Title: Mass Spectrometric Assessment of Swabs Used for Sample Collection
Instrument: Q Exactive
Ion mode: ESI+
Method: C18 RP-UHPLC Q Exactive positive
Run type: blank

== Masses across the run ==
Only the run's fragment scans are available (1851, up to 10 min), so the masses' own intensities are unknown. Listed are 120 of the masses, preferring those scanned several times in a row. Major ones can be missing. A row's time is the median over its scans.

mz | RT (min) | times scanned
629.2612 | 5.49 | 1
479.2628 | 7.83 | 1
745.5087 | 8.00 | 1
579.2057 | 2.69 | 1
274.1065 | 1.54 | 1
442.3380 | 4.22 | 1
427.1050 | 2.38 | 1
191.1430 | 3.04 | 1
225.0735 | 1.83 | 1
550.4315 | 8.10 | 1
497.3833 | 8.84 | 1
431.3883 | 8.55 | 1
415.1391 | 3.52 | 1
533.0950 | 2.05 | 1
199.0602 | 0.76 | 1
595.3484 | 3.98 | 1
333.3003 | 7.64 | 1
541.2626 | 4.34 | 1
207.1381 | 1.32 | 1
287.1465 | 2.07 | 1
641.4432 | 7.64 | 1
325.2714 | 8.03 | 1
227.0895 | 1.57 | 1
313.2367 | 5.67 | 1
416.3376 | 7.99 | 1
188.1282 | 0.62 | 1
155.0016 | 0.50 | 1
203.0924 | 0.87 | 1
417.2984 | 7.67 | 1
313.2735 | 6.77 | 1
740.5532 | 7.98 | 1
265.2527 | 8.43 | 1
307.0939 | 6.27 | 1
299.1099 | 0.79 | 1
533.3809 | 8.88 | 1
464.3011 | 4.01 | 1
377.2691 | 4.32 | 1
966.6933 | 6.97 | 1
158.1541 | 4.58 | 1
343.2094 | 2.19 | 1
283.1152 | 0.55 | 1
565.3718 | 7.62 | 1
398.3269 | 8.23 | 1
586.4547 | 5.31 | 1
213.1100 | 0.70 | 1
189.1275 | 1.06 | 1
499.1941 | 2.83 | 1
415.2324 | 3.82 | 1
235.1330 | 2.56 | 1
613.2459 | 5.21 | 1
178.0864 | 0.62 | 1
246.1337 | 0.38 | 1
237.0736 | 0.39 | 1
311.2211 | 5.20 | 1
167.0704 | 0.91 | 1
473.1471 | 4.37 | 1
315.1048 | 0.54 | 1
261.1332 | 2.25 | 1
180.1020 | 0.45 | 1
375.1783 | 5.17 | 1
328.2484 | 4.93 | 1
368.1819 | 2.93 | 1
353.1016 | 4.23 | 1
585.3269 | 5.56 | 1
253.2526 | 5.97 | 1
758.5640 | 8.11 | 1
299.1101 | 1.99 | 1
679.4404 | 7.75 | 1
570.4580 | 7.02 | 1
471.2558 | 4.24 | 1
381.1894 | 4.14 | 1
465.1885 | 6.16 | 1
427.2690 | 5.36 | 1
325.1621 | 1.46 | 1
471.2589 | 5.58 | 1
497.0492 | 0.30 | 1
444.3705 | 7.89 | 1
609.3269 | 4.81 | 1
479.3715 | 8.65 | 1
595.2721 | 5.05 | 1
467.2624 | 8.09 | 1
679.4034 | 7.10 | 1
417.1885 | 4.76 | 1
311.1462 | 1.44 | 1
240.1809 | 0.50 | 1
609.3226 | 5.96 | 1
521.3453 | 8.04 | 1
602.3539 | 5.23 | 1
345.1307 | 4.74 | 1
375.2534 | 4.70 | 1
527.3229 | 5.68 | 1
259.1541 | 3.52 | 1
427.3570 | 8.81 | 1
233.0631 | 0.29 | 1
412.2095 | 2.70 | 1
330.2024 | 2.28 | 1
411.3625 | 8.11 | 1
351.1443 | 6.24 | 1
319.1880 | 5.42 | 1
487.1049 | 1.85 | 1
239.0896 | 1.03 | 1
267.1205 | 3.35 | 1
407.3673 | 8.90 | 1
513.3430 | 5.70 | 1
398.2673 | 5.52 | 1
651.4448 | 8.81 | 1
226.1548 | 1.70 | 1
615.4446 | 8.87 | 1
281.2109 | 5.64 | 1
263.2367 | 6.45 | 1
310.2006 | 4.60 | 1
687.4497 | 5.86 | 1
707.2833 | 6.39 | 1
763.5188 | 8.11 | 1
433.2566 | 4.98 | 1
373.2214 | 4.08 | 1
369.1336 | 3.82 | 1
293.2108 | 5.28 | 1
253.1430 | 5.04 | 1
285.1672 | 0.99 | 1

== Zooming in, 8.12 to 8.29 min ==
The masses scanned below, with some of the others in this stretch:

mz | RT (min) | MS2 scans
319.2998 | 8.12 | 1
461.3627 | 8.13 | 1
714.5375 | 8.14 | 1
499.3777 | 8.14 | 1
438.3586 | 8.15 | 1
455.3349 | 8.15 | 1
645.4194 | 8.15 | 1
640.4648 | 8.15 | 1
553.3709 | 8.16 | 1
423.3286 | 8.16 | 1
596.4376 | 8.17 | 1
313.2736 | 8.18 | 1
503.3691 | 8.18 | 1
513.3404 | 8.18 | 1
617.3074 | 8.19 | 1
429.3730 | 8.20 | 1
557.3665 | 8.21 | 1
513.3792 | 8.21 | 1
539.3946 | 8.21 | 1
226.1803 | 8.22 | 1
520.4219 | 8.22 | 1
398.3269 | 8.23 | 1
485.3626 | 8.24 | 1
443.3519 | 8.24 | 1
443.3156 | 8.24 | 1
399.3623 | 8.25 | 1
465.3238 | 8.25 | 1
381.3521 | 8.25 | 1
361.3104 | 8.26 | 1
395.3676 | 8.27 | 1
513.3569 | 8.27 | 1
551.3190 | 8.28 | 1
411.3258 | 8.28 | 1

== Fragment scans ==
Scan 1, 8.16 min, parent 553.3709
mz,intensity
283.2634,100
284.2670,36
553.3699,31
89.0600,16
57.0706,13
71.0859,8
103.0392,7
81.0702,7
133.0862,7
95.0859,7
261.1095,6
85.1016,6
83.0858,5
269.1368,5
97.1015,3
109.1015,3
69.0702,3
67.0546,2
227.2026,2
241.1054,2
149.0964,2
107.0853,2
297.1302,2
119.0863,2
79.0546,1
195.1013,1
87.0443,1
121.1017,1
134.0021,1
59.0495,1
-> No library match. Formula: undetermined. By mass alone: 133.0862 C6H13O3+, 103.0392 C4H7O3+, 95.0859 C7H11+, 89.0600 C4H9O2+, 85.1016 C6H13+, 83.0858 C6H11+, 81.0702 C6H9+, 71.0859 C5H11+, 57.0706 C4H9+. Often a marker: 89.0600 (polyethylene glycol unit); isomers are possible.

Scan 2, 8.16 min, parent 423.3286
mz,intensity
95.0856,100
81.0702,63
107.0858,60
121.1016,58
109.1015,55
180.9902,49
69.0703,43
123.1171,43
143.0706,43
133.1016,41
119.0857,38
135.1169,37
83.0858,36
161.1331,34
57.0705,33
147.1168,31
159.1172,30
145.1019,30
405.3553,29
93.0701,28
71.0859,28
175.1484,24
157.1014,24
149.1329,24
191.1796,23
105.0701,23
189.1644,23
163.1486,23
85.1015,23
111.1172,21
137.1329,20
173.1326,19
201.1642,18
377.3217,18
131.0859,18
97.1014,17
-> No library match. Candidate ion formulas, none certain: C26H47O2S+ 0.43. By mass alone: 173.1326 C13H17+, 163.1486 C12H19+, 161.1331 C12H17+, 159.1172 C12H15+, 157.1014 C12H13+, 149.1329 C11H17+, 147.1168 C11H15+, 145.1019 C11H13+, 143.0706 C7H11O3+, 137.1329 C10H17+, 135.1169 C10H15+, 133.1016 C10H13+, 131.0859 C10H11+, 123.1171 C9H15+, 119.0857 C9H11+, 111.1172 C8H15+, 109.1015 C8H13+, 107.0858 C8H11+, 105.0701 C8H9+, 97.1014 C7H13+, 95.0856 C7H11+, 93.0701 C7H9+, 85.1015 C6H13+, 83.0858 C6H11+, 81.0702 C6H9+, 71.0859 C5H11+, 69.0703 C5H9+, 57.0705 C4H9+.

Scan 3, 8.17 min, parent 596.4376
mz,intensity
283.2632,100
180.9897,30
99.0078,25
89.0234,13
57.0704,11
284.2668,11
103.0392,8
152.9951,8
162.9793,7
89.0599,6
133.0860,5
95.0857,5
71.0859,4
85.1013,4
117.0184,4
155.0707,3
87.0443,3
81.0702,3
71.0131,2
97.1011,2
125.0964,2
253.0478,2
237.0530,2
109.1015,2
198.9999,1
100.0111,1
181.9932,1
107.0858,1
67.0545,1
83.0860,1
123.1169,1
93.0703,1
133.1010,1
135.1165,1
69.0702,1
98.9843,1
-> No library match. Formula: undetermined. By mass alone: 103.0392 C4H7O3+, 99.0078 C4H3O3+, 89.0599 C4H9O2+, 89.0234 C3H5O3+, 57.0704 C4H9+.

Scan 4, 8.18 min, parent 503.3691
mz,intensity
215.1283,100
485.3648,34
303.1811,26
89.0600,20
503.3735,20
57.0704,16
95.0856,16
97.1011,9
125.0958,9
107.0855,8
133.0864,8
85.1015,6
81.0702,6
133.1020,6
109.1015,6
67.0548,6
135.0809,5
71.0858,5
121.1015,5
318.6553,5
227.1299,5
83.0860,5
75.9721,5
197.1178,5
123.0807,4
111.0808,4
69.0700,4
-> Ion formula probably C29H52NaO5+. This scan alone may not settle the call.
Peaks: 503.3735 = C29H52NaO5+ (precursor); 215.1283 = C11H19O4+; 197.1178 = C11H17O3+; 135.0809 = C9H11O+; 133.1020 = C10H13+; 123.0807 = C8H11O+; 111.0808 = C7H11O+; 109.1015 = C8H13+; 107.0855 = C8H11+; 97.1011 = C7H13+; 95.0856 = C7H11+; 85.1015 = C6H13+; 83.0860 = C6H11+; 81.0702 = C6H9+; 71.0858 = C5H11+; 69.0700 = C5H9+; 67.0548 = C5H7+; 57.0704 = C4H9+

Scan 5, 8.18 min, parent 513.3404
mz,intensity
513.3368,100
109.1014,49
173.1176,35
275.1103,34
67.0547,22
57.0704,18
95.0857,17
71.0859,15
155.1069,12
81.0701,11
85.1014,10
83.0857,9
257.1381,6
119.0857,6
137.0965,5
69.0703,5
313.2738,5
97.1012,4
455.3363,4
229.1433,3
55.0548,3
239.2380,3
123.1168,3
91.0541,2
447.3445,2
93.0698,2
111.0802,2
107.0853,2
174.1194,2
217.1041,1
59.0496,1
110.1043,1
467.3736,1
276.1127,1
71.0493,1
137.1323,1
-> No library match. Candidate ion formulas, none certain: C26H50NaO8+ 0.16. By mass alone: 173.1176 C9H17O3+, 155.1069 C9H15O2+, 137.0965 C9H13O+, 123.1168 C9H15+, 119.0857 C9H11+, 109.1014 C8H13+, 97.1012 C7H13+, 95.0857 C7H11+, 91.0541 C7H7+, 85.1014 C6H13+, 83.0857 C6H11+, 81.0701 C6H9+, 71.0859 C5H11+, 69.0703 C5H9+, 67.0547 C5H7+, 57.0704 C4H9+, 55.0548 C4H7+.

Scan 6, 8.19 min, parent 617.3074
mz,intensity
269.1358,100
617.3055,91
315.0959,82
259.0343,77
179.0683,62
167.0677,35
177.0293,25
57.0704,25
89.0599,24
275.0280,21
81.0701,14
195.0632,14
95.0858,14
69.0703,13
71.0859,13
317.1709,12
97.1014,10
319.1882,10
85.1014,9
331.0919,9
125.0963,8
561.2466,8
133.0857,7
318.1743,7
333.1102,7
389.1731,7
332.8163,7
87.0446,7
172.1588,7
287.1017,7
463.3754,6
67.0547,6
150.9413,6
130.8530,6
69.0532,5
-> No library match. Formula: undetermined. By mass alone: 97.1014 C7H13+, 95.0858 C7H11+, 89.0599 C4H9O2+, 87.0446 C4H7O2+, 85.1014 C6H13+, 81.0701 C6H9+, 71.0859 C5H11+, 69.0703 C5H9+, 67.0547 C5H7+, 57.0704 C4H9+. Often a marker: 89.0599 (polyethylene glycol unit); isomers are possible.

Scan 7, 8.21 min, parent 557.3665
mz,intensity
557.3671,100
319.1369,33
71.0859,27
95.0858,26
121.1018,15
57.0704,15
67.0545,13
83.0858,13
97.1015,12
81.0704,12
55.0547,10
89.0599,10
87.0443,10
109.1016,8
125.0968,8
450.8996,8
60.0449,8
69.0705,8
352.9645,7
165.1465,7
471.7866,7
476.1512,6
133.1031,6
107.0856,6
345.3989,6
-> Tentatively CCCCCCCCCCCCCCCC(=O)OCCOCCOCCOCCOCCOCC(=O)O or a related isomer (C28H54O9, [M+Na]+). This scan alone may not settle the call.
Peaks: 557.3671 = C28H54NaO9+ (precursor); 319.1369 = C12H24NaO8+; 109.1016 = C8H13+; 107.0856 = C8H11+; 97.1015 = C7H13+; 95.0858 = C7H11+; 89.0599 = C4H9O2+; 87.0443 = C4H7O2+; 83.0858 = C6H11+; 81.0704 = C6H9+; 71.0859 = C5H11+; 69.0705 = C5H9+; 67.0545 = C5H7+; 57.0704 = C4H9+; 55.0547 = C4H7+

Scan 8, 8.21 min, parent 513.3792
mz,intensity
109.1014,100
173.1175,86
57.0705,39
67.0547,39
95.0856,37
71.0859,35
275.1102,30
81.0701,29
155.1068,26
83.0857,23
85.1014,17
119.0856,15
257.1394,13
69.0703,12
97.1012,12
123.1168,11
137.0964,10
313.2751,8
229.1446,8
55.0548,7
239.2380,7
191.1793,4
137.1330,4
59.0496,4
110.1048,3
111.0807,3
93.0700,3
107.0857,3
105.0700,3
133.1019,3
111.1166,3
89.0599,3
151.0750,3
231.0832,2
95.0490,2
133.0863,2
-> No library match. Candidate ion formulas, none certain: C29H53O7+ 0.81; C30H49N4O3+ 0.11. If right, neutral C29H52O7, [M+H]+. Assuming C29H53O7+: fragments: 313.2751 C19H37O3+, 257.1394 C13H21O5+, 239.2380 C16H31O+, 229.1446 C12H21O4+, 191.1793 C14H23+, 173.1175 C9H17O3+, 155.1068 C9H15O2+, 137.0964 C9H13O+, 123.1168 C9H15+, 119.0856 C9H11+, 109.1014 C8H13+, 97.1012 C7H13+, 95.0856 C7H11+, 85.1014 C6H13+, 83.0857 C6H11+, 81.0701 C6H9+, 71.0859 C5H11+, 69.0703 C5H9+, 67.0547 C5H7+, 57.0705 C4H9+, 55.0548 C4H7+.

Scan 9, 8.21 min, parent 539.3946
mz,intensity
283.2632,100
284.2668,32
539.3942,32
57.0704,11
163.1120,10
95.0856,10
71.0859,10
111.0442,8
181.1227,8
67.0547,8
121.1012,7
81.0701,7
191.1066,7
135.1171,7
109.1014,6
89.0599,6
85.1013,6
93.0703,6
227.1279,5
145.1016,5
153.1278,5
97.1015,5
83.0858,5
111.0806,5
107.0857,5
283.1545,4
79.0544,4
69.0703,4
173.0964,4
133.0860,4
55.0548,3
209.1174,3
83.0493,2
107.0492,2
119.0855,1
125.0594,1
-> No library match. Formula: undetermined. By mass alone: 163.1120 C11H15O+, 145.1016 C11H13+, 135.1171 C10H15+, 111.0442 C6H7O2+, 109.1014 C8H13+, 95.0856 C7H11+, 93.0703 C7H9+, 89.0599 C4H9O2+, 85.1013 C6H13+, 81.0701 C6H9+, 71.0859 C5H11+, 67.0547 C5H7+, 57.0704 C4H9+.

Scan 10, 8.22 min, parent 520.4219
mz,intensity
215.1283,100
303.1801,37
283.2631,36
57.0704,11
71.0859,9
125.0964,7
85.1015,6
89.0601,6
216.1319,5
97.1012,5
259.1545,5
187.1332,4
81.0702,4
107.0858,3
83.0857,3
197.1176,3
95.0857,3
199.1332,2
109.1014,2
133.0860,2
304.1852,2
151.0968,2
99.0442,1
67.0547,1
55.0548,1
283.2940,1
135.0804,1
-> Ion formula probably C28H58NO7+.
Peaks: 283.2631 = C18H35O2+; 259.1545 = C13H23O5+; 215.1283 = C11H19O4+; 187.1332 = C10H19O3+; 97.1012 = C7H13+; 85.1015 = C6H13+; 71.0859 = C5H11+; 57.0704 = C4H9+

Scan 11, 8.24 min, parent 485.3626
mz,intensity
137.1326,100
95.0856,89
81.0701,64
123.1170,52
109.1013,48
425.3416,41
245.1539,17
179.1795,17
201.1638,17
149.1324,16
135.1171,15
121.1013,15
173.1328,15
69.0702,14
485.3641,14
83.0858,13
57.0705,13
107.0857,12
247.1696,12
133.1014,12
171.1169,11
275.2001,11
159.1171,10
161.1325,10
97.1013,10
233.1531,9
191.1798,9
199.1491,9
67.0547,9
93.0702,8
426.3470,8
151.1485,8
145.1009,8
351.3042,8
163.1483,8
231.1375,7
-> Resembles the [M+H-H2O]+ spectrum of Betulinic Acid (C=C(C)C1CCC2(C(=O)O)CCC3(C)C(CCC4C5(C)CCC(O)C(C)(C)C5CCC43C)C12, m/z 439.3571); the precursor differs by +CH2O2. Ion formula C31H49O4+. The link is tentative.
Peaks: 485.3641 = C31H49O4+ (precursor); 247.1696 = C16H23O2+; 245.1539 = C16H21O2+; 233.1531 = C15H21O2+; 231.1375 = C15H19O2+; 201.1638 = C15H21+; 199.1491 = C15H19+; 179.1795 = C13H23+; 173.1328 = C13H17+; 171.1169 = C13H15+; 161.1325 = C12H17+; 159.1171 = C12H15+; 151.1485 = C11H19+; 149.1324 = C11H17+; 145.1009 = C11H13+; 137.1326 = C10H17+; 135.1171 = C10H15+; 133.1014 = C10H13+; 123.1170 = C9H15+; 109.1013 = C8H13+; 107.0857 = C8H11+; 97.1013 = C7H13+; 95.0856 = C7H11+; 93.0702 = C7H9+; 83.0858 = C6H11+; 81.0701 = C6H9+; 69.0702 = C5H9+; 67.0547 = C5H7+; 57.0705 = C4H9+

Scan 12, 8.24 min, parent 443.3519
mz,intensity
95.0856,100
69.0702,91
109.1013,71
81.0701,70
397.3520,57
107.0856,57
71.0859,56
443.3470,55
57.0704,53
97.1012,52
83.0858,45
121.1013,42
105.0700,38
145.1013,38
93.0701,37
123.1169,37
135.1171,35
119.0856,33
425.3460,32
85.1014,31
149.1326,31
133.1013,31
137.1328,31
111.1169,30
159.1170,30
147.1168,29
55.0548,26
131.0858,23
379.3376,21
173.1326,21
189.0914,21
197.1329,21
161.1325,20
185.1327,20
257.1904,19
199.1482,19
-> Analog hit: 7alpha-Hydroxycholesterol | CC(C)CCCC(C)C1CCC2C3C(O)C=C4CC(O)CCC4(C)C3CCC12C | [M+H-H2O]+ | delta +58.0055 | +C2H2O2. That gives C29H47O3+. The link is tentative.
Peaks: 199.1482 = C15H19+; 189.0914 = C12H13O2+; 185.1327 = C14H17+; 173.1326 = C13H17+; 161.1325 = C12H17+; 159.1170 = C12H15+; 149.1326 = C11H17+; 147.1168 = C11H15+; 145.1013 = C11H13+; 137.1328 = C10H17+; 135.1171 = C10H15+; 133.1013 = C10H13+; 131.0858 = C10H11+; 123.1169 = C9H15+; 119.0856 = C9H11+; 111.1169 = C8H15+; 109.1013 = C8H13+; 107.0856 = C8H11+; 105.0700 = C8H9+; 97.1012 = C7H13+; 95.0856 = C7H11+; 93.0701 = C7H9+; 83.0858 = C6H11+; 81.0701 = C6H9+; 71.0859 = C5H11+; 69.0702 = C5H9+; 57.0704 = C4H9+; 55.0548 = C4H7+

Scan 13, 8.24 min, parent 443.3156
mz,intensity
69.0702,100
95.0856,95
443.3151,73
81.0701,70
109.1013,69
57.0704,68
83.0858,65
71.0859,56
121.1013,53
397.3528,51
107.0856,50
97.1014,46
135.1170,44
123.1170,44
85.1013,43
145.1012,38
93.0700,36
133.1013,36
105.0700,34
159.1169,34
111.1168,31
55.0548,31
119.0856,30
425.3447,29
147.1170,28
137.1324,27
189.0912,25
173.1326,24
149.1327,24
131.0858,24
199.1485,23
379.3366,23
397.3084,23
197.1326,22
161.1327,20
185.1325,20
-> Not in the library, but it fragments like Ergosterol peroxide (CC(C)C(C)C=CC(C)C1CCC2C1(C)CCC1C23C=CC2(CC(O)CCC12C)OO3) offset by +13.9793 = +O -H2. Likely C28H42O4, observed as [M+H]+. The link is tentative.
Peaks: 443.3151 = C28H43O4+ (precursor); 199.1485 = C15H19+; 189.0912 = C12H13O2+; 173.1326 = C13H17+; 161.1327 = C12H17+; 159.1169 = C12H15+; 149.1327 = C11H17+; 147.1170 = C11H15+; 145.1012 = C11H13+; 137.1324 = C10H17+; 135.1170 = C10H15+; 133.1013 = C10H13+; 131.0858 = C10H11+; 123.1170 = C9H15+; 119.0856 = C9H11+; 109.1013 = C8H13+; 107.0856 = C8H11+; 105.0700 = C8H9+; 97.1014 = C7H13+; 95.0856 = C7H11+; 93.0700 = C7H9+; 83.0858 = C6H11+; 81.0701 = C6H9+; 69.0702 = C5H9+; 57.0704 = C4H9+; 55.0548 = C4H7+

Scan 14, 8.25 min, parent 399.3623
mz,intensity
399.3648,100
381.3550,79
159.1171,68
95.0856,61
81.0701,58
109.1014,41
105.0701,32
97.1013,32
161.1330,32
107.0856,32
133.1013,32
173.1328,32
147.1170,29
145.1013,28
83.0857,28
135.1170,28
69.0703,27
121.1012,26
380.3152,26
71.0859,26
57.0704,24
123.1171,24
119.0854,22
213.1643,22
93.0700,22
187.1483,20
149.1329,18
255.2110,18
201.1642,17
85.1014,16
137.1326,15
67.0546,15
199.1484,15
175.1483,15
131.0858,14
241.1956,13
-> The ion is C28H47O+. Likely class: Steroids and steroid derivatives.
Peaks: 399.3648 = C28H47O+ (precursor); 255.2110 = C19H27+ (C9H20O lost); 241.1956 = C18H25+ (C10H22O lost); 213.1643 = C16H21+ (C12H26O lost); 201.1642 = C15H21+ (C13H26O lost); 199.1484 = C15H19+; 187.1483 = C14H19+; 175.1483 = C13H19+; 173.1328 = C13H17+; 161.1330 = C12H17+; 159.1171 = C12H15+; 149.1329 = C11H17+; 147.1170 = C11H15+; 145.1013 = C11H13+; 137.1326 = C10H17+; 135.1170 = C10H15+; 133.1013 = C10H13+; 131.0858 = C10H11+; 123.1171 = C9H15+; 119.0854 = C9H11+; 109.1014 = C8H13+; 107.0856 = C8H11+; 105.0701 = C8H9+; 97.1013 = C7H13+; 95.0856 = C7H11+; 93.0700 = C7H9+; 85.1014 = C6H13+; 83.0857 = C6H11+; 81.0701 = C6H9+; 71.0859 = C5H11+; 69.0703 = C5H9+; 67.0546 = C5H7+; 57.0704 = C4H9+

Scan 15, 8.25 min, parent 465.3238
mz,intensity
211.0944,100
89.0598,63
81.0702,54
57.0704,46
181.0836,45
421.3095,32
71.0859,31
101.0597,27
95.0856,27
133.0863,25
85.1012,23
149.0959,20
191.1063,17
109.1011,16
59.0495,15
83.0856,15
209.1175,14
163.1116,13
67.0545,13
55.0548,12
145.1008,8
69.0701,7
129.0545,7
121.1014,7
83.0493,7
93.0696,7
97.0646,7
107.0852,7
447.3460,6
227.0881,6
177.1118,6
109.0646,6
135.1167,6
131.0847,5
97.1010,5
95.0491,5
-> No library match. Formula: undetermined. By mass alone: 145.1008 C11H13+, 135.1167 C10H15+, 133.0863 C6H13O3+, 129.0545 C6H9O3+, 109.1011 C8H13+, 107.0852 C8H11+, 101.0597 C5H9O2+, 97.1010 C7H13+, 97.0646 C6H9O+, 95.0856 C7H11+, 95.0491 C6H7O+, 93.0696 C7H9+, 89.0598 C4H9O2+, 85.1012 C6H13+, 83.0856 C6H11+, 83.0493 C5H7O+, 81.0702 C6H9+, 71.0859 C5H11+, 69.0701 C5H9+, 67.0545 C5H7+, 59.0495 C3H7O+, 57.0704 C4H9+, 55.0548 C4H7+. Often a marker: 133.0863 (polyethylene glycol unit), 89.0598 (polyethylene glycol unit); isomers are possible.

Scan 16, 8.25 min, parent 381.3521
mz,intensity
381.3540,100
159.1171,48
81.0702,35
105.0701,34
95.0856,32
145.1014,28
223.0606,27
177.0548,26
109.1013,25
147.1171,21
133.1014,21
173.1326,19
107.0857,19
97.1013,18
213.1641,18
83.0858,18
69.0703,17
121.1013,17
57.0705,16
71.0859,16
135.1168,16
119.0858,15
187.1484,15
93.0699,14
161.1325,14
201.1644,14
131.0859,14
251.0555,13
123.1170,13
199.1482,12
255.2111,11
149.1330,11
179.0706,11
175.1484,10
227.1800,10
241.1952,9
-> Ion C28H45+, likely [M+H-2H2O]+ of C28H48O2; structure open. Likely class: Steroids and steroid derivatives.
Peaks: 381.3540 = C28H45+ (precursor); 255.2111 = C19H27+ (C9H18 lost); 241.1952 = C18H25+ (C10H20 lost); 227.1800 = C17H23+ (C11H22 lost); 213.1641 = C16H21+ (C12H24 lost); 201.1644 = C15H21+ (C13H24 lost); 199.1482 = C15H19+ (C13H26 lost); 187.1484 = C14H19+ (C14H26 lost); 175.1484 = C13H19+; 173.1326 = C13H17+; 161.1325 = C12H17+; 159.1171 = C12H15+; 149.1330 = C11H17+; 147.1171 = C11H15+; 145.1014 = C11H13+; 135.1168 = C10H15+; 133.1014 = C10H13+; 131.0859 = C10H11+; 123.1170 = C9H15+; 119.0858 = C9H11+; 109.1013 = C8H13+; 107.0857 = C8H11+; 105.0701 = C8H9+; 97.1013 = C7H13+; 95.0856 = C7H11+; 93.0699 = C7H9+; 83.0858 = C6H11+; 81.0702 = C6H9+; 71.0859 = C5H11+; 69.0703 = C5H9+; 57.0705 = C4H9+

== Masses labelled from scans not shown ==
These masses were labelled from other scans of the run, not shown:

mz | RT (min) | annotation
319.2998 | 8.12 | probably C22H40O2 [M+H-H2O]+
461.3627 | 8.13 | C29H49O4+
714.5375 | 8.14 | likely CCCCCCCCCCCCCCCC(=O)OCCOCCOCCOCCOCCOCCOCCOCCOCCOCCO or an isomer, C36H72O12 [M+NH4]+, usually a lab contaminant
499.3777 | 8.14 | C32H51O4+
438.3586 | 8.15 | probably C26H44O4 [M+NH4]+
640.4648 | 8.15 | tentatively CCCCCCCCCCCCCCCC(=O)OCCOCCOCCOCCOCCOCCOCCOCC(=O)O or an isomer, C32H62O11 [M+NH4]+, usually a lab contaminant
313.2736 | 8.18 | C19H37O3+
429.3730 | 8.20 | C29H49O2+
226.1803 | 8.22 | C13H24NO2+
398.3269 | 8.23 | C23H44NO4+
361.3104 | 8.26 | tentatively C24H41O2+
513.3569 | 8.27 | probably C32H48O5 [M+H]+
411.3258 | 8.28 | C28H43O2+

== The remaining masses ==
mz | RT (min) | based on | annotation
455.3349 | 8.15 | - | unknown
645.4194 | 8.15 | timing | probably [M+Na]+ of the molecule that gives 640.4648 (C32H62O11), usually a lab contaminant
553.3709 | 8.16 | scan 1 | unknown
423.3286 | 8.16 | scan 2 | unknown
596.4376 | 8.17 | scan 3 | unknown
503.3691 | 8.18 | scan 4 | tentatively C29H52NaO5+
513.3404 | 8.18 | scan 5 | unknown
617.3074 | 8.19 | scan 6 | unknown
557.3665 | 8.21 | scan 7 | tentatively CCCCCCCCCCCCCCCC(=O)OCCOCCOCCOCCOCCOCC(=O)O or an isomer, C28H54O9 [M+Na]+, usually a lab contaminant
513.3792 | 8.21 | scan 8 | unknown
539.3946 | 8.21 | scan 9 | unknown
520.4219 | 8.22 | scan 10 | tentatively C28H58NO7+
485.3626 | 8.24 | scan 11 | C31H49O4+
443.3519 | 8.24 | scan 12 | C29H47O3+
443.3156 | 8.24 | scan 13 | probably C28H42O4 [M+H]+
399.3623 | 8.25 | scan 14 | C28H47O+
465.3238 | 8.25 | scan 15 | unknown
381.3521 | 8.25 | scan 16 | probably C28H48O2 [M+H-2H2O]+
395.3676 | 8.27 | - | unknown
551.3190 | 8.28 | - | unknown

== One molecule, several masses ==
- At 8.15 min, 2 masses probably come from one molecule, tentatively CCCCCCCCCCCCCCCC(=O)OCCOCCOCCOCCOCCOCCOCCOCC(=O)O or an isomer (C32H62O11), usually a lab contaminant: 640.4648 [M+NH4]+ and 645.4194 [M+Na]+.